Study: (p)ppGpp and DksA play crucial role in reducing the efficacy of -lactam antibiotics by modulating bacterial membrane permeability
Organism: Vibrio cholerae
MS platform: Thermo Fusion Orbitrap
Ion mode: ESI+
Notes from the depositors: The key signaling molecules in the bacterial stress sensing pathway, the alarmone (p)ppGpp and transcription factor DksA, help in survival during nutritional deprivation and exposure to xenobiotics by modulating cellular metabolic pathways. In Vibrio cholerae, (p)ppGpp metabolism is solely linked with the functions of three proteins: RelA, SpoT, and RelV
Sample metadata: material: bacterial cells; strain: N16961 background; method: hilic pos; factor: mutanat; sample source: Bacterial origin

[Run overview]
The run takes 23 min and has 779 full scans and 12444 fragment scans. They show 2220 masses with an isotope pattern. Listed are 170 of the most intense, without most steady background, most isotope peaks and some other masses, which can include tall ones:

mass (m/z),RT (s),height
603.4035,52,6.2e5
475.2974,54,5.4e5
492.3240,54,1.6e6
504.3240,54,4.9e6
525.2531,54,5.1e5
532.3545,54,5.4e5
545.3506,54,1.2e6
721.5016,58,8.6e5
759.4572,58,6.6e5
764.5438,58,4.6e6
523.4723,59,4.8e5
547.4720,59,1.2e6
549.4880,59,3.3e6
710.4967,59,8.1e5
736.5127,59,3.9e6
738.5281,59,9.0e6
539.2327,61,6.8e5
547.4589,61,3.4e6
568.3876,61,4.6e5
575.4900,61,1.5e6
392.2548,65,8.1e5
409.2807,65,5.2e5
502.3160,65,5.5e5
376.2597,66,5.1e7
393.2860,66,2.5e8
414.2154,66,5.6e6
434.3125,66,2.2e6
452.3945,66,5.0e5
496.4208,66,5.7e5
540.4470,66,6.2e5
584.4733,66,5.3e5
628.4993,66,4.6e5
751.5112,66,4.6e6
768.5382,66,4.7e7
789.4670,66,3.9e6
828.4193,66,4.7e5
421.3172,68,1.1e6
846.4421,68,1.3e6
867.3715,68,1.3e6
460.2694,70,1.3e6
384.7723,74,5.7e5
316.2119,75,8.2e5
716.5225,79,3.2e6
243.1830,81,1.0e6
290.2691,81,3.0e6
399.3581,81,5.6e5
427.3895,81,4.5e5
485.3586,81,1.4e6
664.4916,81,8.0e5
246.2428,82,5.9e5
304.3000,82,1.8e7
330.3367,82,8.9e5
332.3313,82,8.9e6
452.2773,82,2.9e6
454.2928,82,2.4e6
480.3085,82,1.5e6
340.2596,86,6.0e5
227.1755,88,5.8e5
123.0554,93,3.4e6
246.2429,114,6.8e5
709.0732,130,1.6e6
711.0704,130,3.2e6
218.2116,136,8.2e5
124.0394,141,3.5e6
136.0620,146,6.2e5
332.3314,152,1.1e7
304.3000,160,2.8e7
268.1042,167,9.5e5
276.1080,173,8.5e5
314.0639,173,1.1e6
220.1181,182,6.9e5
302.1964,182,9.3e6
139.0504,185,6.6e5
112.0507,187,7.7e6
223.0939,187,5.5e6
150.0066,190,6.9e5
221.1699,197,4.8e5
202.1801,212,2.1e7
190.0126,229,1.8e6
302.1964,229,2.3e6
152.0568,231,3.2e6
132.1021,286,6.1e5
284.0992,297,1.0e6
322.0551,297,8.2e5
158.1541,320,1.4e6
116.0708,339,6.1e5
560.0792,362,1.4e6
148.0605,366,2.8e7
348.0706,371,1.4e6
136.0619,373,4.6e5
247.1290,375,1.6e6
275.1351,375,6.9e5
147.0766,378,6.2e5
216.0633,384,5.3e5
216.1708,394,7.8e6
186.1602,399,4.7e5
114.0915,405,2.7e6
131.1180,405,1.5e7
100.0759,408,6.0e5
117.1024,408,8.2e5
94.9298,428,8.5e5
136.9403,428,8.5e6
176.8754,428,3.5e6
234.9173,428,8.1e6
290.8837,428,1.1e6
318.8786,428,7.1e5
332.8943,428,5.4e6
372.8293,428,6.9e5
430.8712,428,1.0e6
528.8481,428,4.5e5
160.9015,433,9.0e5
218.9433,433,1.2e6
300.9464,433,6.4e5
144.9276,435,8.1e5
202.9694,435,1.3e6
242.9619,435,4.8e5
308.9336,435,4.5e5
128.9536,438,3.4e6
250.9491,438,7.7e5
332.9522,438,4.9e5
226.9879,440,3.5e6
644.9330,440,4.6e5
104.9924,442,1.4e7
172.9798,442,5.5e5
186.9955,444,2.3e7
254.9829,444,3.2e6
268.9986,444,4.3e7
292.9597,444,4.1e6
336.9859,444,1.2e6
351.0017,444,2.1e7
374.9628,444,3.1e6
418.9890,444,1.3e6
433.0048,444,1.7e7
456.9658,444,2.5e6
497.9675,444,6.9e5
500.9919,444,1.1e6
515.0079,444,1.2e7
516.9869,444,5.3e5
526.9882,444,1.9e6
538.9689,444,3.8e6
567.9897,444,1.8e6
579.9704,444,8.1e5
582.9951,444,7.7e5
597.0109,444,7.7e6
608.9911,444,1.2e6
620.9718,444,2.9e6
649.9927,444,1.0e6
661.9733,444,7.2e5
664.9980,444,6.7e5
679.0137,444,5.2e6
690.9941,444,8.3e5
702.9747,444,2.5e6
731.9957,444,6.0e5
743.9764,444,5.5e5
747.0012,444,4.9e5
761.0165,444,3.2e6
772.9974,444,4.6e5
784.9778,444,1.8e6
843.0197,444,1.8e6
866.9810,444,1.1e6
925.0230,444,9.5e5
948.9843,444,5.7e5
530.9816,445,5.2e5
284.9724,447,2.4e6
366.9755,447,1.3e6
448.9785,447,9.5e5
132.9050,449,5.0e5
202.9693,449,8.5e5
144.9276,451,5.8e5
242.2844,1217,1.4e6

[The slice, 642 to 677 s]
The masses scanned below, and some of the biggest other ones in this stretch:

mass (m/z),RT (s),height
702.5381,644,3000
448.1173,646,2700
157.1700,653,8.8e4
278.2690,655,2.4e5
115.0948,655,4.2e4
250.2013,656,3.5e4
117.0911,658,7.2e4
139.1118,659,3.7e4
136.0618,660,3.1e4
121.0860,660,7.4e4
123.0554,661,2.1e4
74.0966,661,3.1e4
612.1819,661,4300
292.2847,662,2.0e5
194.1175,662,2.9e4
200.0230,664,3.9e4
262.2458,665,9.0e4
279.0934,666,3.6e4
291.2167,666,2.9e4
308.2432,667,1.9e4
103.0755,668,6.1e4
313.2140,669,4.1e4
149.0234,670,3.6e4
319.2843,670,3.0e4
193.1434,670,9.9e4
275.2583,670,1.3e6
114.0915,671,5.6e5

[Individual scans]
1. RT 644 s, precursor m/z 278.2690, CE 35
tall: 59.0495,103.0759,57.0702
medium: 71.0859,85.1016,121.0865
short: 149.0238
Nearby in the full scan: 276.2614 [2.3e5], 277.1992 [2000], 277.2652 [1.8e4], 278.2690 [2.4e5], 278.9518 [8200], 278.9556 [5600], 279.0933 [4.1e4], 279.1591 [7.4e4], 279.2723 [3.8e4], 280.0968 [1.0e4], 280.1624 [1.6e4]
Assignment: [M+NH4]+ of C15H32O3; a weak lead is 1-[2-(2-methoxyethoxy)ethoxy]decane, CCCCCCCCCCOCCOCCOC or something close to it. Estimated probability 0.52.

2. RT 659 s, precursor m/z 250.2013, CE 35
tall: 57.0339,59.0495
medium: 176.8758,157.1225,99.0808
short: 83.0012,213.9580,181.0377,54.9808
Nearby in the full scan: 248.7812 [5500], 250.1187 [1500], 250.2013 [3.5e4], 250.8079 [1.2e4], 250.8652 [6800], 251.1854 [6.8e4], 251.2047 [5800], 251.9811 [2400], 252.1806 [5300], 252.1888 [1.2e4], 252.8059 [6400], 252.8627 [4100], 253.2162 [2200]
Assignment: Fragments: 59.0495 C3H7O+, 57.0339 C3H5O+. Best ion formula, uncertain: C12H28NO4+. Estimated probability 0.67.
Possible structures for C12H24O4 [M+NH4]+ (probability): C=CCOCC(C)OCC(C)OCC(C)O 0.31 | 2-[2-(2-prop-2-enoxypropoxy)propoxy]propan-1-ol, C=CCOC(C)COC(C)COC(C)CO 0.05 | none of these 0.64

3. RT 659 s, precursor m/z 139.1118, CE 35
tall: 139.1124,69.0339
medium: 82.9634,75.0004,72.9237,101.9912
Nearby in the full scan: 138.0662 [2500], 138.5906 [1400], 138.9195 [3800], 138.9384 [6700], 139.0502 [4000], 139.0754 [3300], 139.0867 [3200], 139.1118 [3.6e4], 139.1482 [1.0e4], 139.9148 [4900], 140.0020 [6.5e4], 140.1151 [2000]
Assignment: The ion is C9H15O+. Estimated probability 0.98.
Possible structures for C9H14O [M+H]+ (probability): Isophorone, CC1=CC(=O)CC(C)(C)C1 0.34 | none of these 0.66

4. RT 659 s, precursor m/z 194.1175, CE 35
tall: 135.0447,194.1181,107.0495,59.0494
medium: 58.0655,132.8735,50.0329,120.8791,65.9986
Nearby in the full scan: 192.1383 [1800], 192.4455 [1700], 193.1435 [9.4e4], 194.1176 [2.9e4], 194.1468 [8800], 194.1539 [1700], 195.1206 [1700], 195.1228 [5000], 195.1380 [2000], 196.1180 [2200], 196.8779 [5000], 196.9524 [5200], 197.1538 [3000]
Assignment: Peaks explained: 135.0447 C8H7O2+, 107.0495 C7H7O+. The ion is C11H16NO2+. Estimated probability 1.00.

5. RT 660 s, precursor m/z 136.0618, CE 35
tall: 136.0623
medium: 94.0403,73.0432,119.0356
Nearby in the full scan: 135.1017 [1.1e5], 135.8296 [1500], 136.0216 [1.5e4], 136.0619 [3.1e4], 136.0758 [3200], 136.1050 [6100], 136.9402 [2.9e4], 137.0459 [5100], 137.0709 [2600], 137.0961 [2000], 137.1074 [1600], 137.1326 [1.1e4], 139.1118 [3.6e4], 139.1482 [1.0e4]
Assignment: Fragment formulas: 119.0356 C5H3N4+, 94.0403 C4H4N3+. The ion is C5H6N5+. Estimated probability 1.00.

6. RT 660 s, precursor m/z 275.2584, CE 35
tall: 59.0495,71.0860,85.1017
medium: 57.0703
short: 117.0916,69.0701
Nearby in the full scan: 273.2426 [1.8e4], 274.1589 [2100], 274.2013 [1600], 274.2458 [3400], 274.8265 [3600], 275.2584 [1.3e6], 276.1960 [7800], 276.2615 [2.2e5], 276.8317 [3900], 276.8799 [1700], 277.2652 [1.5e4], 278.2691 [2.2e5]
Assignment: Likely formula C16H34O3 ([M+H]+, ion C16H35O3+). Estimated probability 0.99.
Possible structures for C16H34O3 [M+H]+ (probability): 1-(1-decoxypropan-2-yloxy)propan-2-ol, CCCCCCCCCCOCC(C)OCC(C)O 0.11 | CC(C)CCCC(C)CCOCC(C)OCC(C)O (in silico) 0.08 | none of these 0.81

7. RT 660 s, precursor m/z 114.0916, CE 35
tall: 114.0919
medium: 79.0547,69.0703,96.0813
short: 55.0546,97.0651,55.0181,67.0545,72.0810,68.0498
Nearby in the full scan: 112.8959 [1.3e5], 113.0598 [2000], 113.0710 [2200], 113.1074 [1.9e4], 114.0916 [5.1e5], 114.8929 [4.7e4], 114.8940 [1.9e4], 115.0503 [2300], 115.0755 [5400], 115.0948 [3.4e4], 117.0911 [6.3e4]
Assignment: The ion is C6H12NO+. Estimated probability 1.00.

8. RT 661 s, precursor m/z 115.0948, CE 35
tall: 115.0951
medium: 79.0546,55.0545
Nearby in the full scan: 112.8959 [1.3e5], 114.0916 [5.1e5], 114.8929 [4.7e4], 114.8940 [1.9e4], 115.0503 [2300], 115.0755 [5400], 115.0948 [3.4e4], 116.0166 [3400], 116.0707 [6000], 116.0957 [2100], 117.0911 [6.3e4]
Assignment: The ion is C6H12NO+. The selected precursor is its M+1 isotope peak. Estimated probability 0.97. The spectrum may be mixed.

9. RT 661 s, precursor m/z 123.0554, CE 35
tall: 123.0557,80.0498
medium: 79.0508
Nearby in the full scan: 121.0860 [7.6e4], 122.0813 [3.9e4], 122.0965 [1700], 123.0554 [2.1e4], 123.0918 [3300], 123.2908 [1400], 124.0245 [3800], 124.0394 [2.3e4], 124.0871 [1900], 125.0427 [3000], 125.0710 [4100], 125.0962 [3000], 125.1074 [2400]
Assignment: Precursor loses HNCO to 80.0498. Likely formula C6H6N2O ([M+H]+, ion C6H7N2O+). A better scan would help confirm this. Estimated probability 0.78.
Possible structures for C6H6N2O [M+H]+ (probability): Nicotinamide, NC(=O)c1cccnc1 0.44 | Isonicotinamide, NC(=O)c1ccncc1 0.13 | none of these 0.43

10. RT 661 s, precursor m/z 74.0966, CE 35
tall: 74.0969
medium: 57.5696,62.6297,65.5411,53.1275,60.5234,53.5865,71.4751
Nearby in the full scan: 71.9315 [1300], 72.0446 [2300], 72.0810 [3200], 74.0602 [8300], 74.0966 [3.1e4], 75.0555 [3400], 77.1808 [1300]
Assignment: The ion is C4H12N+. A better scan would help confirm this. Some main peaks are unassigned, so the spectrum may be mixed.

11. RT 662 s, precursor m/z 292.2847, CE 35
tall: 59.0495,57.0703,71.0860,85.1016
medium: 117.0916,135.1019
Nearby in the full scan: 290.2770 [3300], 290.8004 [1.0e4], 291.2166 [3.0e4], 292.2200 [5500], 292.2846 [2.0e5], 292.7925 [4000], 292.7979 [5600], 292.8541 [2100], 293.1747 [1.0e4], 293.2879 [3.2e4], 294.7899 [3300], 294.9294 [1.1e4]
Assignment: Likely formula C16H34O3 ([M+NH4]+, ion C16H38NO3+). Estimated probability 0.95.

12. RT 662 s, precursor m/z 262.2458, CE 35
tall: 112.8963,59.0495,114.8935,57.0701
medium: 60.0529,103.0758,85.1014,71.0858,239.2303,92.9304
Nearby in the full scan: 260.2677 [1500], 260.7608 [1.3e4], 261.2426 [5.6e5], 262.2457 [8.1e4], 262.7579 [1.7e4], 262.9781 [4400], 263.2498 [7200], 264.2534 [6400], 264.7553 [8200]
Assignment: The ion is C15H33O3+. The selected precursor is its M+1 isotope peak.

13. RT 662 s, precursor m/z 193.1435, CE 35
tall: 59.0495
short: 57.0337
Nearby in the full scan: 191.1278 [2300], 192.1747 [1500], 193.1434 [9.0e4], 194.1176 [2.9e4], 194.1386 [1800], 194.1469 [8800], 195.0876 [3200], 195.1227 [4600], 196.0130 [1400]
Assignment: The ion is C9H21O4+. Estimated probability 0.93.
Possible structures for C9H20O4 [M+H]+ (probability): 2-[2-(2-hydroxypropoxy)propoxy]propan-1-ol, CC(O)COC(C)COC(C)CO 0.26 | CC(CO)OCCCOCCCO (in silico) 0.04 | CCOCCC(OCC)OCCO (in silico) 0.03 | none of these 0.67

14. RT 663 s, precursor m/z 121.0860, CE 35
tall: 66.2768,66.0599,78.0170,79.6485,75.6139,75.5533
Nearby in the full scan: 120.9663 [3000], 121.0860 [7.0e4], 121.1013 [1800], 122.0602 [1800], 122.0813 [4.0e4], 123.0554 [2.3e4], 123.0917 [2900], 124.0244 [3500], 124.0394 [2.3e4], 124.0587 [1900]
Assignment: Best ion formula, uncertain: C5H13O3+. A better scan would help confirm this. Some main peaks are unassigned, so the spectrum may be mixed.

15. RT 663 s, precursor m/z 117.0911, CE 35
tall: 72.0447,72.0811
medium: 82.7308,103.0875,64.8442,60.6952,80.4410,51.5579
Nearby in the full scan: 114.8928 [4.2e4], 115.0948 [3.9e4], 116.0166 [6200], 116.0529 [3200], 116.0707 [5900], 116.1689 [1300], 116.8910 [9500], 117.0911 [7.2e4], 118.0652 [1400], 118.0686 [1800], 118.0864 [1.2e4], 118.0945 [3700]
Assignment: The ion is C6H13O2+. A better scan would help confirm this. Some main peaks are unassigned, so the spectrum may be mixed.

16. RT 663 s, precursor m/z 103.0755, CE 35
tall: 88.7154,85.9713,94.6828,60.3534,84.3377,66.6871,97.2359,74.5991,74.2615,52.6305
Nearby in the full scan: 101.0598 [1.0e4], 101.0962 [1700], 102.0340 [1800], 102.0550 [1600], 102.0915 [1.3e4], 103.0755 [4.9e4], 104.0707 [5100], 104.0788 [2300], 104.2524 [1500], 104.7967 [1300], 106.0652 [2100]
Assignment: Best ion formula, uncertain: C5H11O2+. A better scan would help confirm this. Some main peaks are unassigned, so the spectrum may be mixed.

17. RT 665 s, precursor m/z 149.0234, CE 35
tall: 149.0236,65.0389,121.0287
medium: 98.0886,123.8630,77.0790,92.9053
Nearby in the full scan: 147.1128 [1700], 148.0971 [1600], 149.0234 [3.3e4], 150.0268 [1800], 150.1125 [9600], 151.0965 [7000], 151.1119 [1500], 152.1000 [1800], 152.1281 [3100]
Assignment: Precursor loses CO to 121.0287. The ion is C8H5O3+.

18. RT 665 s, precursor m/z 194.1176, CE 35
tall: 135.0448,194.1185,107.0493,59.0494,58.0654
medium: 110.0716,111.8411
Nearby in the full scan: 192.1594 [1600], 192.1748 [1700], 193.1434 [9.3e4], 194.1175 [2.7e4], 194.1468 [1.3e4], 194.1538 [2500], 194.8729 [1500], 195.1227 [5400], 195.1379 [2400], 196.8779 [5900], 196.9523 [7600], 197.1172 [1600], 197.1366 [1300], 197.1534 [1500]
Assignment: The ion is C11H16NO2+. Estimated probability 1.00.

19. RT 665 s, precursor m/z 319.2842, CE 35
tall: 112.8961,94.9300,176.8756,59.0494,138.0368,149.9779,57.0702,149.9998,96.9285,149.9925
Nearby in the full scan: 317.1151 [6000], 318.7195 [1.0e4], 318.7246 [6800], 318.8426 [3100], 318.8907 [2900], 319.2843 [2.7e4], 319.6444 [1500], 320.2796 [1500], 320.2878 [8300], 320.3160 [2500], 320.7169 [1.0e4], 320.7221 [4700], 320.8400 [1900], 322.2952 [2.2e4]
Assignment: Best ion formula, uncertain: C18H39O4+. This ion alone may not settle the call. Some main peaks are unassigned, so the spectrum may be mixed.

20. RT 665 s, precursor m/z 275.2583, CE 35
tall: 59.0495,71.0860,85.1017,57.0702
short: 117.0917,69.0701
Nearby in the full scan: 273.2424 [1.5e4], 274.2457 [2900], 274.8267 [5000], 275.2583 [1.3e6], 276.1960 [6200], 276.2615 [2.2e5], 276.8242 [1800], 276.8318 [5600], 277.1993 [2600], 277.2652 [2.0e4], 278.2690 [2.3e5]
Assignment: Assigned product ions: 85.1017 C6H13+, 71.0860 C5H11+, 59.0495 C3H7O+, 57.0702 C4H9+. Likely formula C16H34O3 ([M+H]+, ion C16H35O3+). Estimated probability 0.99.
Possible structures for C16H34O3 [M+H]+ (probability): 1-(1-decoxypropan-2-yloxy)propan-2-ol, CCCCCCCCCCOCC(C)OCC(C)O 0.11 | CC(C)CCCC(C)CCOCC(C)OCC(C)O (in silico) 0.08 | none of these 0.81

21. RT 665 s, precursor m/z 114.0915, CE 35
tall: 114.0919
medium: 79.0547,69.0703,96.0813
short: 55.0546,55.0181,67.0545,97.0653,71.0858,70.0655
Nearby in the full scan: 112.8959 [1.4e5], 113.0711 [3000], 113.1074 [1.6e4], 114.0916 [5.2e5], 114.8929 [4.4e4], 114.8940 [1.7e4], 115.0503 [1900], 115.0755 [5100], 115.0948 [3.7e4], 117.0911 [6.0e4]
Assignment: The ion is C6H12NO+. Estimated probability 1.00.

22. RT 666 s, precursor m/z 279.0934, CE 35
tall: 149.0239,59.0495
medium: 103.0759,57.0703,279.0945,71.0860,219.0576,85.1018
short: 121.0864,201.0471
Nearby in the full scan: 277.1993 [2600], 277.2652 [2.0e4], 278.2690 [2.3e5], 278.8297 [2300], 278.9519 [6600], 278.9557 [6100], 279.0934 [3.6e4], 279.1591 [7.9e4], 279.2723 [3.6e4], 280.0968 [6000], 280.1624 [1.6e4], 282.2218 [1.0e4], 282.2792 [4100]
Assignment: Best ion formula, uncertain: C18H16OP+. Some main peaks are unassigned, so the spectrum may be mixed. The spectrum may be mixed.

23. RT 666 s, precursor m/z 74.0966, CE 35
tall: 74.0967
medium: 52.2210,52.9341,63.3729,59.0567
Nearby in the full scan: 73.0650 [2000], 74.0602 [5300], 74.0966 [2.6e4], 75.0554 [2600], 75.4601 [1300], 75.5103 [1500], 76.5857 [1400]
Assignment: Best ion formula, uncertain: C4H12N+. A better scan would help confirm this. Some main peaks are unassigned, so the spectrum may be mixed.

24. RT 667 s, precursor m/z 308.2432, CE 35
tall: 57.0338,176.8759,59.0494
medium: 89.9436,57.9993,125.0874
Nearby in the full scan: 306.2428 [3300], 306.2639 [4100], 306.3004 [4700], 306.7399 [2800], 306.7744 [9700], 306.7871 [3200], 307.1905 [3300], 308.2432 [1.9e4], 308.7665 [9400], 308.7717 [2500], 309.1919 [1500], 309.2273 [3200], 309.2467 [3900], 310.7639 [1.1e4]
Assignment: Best ion formula, uncertain: C15H34NO5+. Estimated probability 0.57.
Possible structures for C15H30O5 [M+NH4]+ (probability): C=CCOCC(C)OCC(C)OCC(C)OCC(C)O 0.32 | 2-[2-[2-(2-prop-2-enoxypropoxy)propoxy]propoxy]propan-1-ol, C=CCOC(C)COC(C)COC(C)COC(C)CO 0.05 | none of these 0.63

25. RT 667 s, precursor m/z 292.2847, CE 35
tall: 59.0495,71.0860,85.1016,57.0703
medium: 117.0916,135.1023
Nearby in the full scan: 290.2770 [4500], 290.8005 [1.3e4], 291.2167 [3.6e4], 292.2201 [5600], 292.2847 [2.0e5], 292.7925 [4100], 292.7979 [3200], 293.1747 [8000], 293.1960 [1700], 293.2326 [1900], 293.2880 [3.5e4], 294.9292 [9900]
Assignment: Likely formula C16H34O3 ([M+NH4]+, ion C16H38NO3+). Estimated probability 0.95.

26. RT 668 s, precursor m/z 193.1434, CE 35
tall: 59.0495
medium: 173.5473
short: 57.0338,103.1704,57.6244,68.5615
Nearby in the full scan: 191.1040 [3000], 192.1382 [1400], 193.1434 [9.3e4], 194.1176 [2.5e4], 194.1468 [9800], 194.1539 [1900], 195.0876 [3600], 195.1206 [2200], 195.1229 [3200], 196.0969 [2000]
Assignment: Fragments: 59.0495 C3H7O+, 57.0338 C3H5O+. The ion is C9H21O4+. Estimated probability 0.93.

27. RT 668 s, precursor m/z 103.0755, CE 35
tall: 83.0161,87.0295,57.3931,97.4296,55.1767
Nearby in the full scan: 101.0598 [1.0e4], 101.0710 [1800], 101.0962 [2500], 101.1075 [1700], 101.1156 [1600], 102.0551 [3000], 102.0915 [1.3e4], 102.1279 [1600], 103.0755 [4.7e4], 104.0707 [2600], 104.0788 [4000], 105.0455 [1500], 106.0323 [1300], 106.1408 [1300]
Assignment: The ion is C5H11O2+. A better scan would help confirm this. Some main peaks are unassigned, so the spectrum may be mixed.

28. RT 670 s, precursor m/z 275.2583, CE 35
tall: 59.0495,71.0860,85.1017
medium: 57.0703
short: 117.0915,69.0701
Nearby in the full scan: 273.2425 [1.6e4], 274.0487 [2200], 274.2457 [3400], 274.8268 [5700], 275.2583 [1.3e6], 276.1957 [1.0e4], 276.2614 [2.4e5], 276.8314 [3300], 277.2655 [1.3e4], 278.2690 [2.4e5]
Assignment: Likely formula C16H34O3 ([M+H]+, ion C16H35O3+). Estimated probability 0.99.
Possible structures for C16H34O3 [M+H]+ (probability): 1-(1-decoxypropan-2-yloxy)propan-2-ol, CCCCCCCCCCOCC(C)OCC(C)O 0.11 | CC(C)CCCC(C)CCOCC(C)OCC(C)O (in silico) 0.08 | none of these 0.81

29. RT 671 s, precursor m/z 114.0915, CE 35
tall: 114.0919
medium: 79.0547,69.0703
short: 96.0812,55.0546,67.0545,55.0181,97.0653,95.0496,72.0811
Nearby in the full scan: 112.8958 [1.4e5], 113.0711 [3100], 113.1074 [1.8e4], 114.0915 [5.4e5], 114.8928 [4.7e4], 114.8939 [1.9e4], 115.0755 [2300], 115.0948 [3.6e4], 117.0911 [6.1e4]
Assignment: The ion is C6H12NO+. Estimated probability 1.00.

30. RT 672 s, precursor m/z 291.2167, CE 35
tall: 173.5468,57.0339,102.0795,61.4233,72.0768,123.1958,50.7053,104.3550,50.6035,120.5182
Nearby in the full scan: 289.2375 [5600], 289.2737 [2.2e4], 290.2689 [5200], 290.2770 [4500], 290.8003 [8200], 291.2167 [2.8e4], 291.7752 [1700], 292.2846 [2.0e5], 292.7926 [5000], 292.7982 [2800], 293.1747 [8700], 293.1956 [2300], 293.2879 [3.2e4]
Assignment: Best ion formula, uncertain: C15H31O5+. Some main peaks are unassigned, so the spectrum may be mixed.

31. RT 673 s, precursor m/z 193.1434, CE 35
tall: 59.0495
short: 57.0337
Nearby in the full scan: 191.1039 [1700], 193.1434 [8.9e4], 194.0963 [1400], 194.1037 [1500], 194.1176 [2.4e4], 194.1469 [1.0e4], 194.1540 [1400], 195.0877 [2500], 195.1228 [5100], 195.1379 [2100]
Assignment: Assigned product ions: 59.0495 C3H7O+, 57.0337 C3H5O+. The ion is C9H21O4+. Estimated probability 0.98.

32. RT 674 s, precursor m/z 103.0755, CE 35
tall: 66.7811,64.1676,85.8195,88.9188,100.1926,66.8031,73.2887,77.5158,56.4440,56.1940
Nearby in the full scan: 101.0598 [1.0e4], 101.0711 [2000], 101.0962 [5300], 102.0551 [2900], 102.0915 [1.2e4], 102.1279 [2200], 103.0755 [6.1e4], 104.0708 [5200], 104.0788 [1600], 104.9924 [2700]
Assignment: The ion is C5H11O2+. A better scan would help confirm this. Some main peaks are unassigned, so the spectrum may be mixed.

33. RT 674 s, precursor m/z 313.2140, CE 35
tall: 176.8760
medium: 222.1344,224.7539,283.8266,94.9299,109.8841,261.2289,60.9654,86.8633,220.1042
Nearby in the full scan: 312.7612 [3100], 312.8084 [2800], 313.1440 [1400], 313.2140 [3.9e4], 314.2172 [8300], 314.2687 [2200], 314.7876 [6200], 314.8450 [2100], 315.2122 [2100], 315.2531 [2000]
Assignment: The ion is C16H34KO3+. This ion alone may not settle the call. Some main peaks are unassigned, so the spectrum may be mixed.

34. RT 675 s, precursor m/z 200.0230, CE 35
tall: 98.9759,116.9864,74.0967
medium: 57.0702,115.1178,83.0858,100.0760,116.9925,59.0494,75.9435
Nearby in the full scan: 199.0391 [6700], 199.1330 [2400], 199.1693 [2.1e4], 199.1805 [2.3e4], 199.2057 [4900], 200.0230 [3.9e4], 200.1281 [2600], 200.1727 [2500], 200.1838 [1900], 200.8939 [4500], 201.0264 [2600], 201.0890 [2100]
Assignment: Likely inorganic or metal-containing ion. A better scan would help confirm this. Estimated probability 0.78.

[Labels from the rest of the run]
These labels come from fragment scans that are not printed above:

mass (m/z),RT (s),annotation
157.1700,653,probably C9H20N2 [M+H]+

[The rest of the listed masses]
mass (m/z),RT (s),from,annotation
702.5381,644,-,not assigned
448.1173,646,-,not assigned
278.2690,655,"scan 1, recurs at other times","tentatively 1-[2-(2-methoxyethoxy)ethoxy]decane or an isomer, C15H32O3 [M+NH4]+, usually a lab contaminant (perhaps background, or a peak's tail)"
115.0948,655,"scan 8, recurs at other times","perhaps an isotope peak of C6H12NO+ (perhaps background, or a peak's tail)"
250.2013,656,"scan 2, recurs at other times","tentatively C12H28NO4+ (perhaps background, or a peak's tail)"
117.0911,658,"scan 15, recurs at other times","probably C6H13O2+ (the spectrum may be mixed) (perhaps background, or a peak's tail)"
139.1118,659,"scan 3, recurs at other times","C9H15O+ (perhaps background, or a peak's tail)"
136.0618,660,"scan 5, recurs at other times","C5H6N5+ (perhaps background, or a peak's tail)"
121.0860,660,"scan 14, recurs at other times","tentatively C5H13O3+ (the spectrum may be mixed) (perhaps background, or a peak's tail)"
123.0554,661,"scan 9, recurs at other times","probably C6H6N2O [M+H]+ (perhaps background, or a peak's tail)"
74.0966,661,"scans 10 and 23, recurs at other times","probably C4H12N+ (the spectrum may be mixed) (perhaps background, or a peak's tail)"
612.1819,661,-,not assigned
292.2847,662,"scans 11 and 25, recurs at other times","probably C16H34O3 [M+NH4]+ (perhaps background, or a peak's tail)"
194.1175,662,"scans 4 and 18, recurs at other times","C11H16NO2+ (perhaps background, or a peak's tail)"
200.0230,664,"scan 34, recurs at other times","probably an inorganic or metal-containing ion (perhaps background, or a peak's tail)"
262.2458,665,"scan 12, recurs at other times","perhaps an isotope peak of C15H33O3+ (perhaps background, or a peak's tail)"
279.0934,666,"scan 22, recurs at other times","tentatively C18H16OP+ (the spectrum may be mixed) (perhaps background, or a peak's tail)"
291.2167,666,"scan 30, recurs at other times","tentatively C15H31O5+ (the spectrum may be mixed) (perhaps background, or a peak's tail)"
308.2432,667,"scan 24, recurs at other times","tentatively C15H34NO5+ (perhaps background, or a peak's tail)"
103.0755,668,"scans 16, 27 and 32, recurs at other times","tentatively C5H11O2+ (the spectrum may be mixed) (perhaps background, or a peak's tail)"
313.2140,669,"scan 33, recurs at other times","probably C16H34KO3+ (the spectrum may be mixed) (perhaps background, or a peak's tail)"
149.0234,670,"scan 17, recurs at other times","probably C8H5O3+ (perhaps background, or a peak's tail)"
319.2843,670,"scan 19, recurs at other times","tentatively C18H39O4+ (the spectrum may be mixed) (perhaps background, or a peak's tail)"
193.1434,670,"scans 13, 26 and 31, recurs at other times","C9H21O4+ (perhaps background, or a peak's tail)"
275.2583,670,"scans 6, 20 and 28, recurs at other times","probably C16H34O3 [M+H]+ (perhaps background, or a peak's tail)"
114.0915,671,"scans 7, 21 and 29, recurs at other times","C6H12NO+ (perhaps background, or a peak's tail)"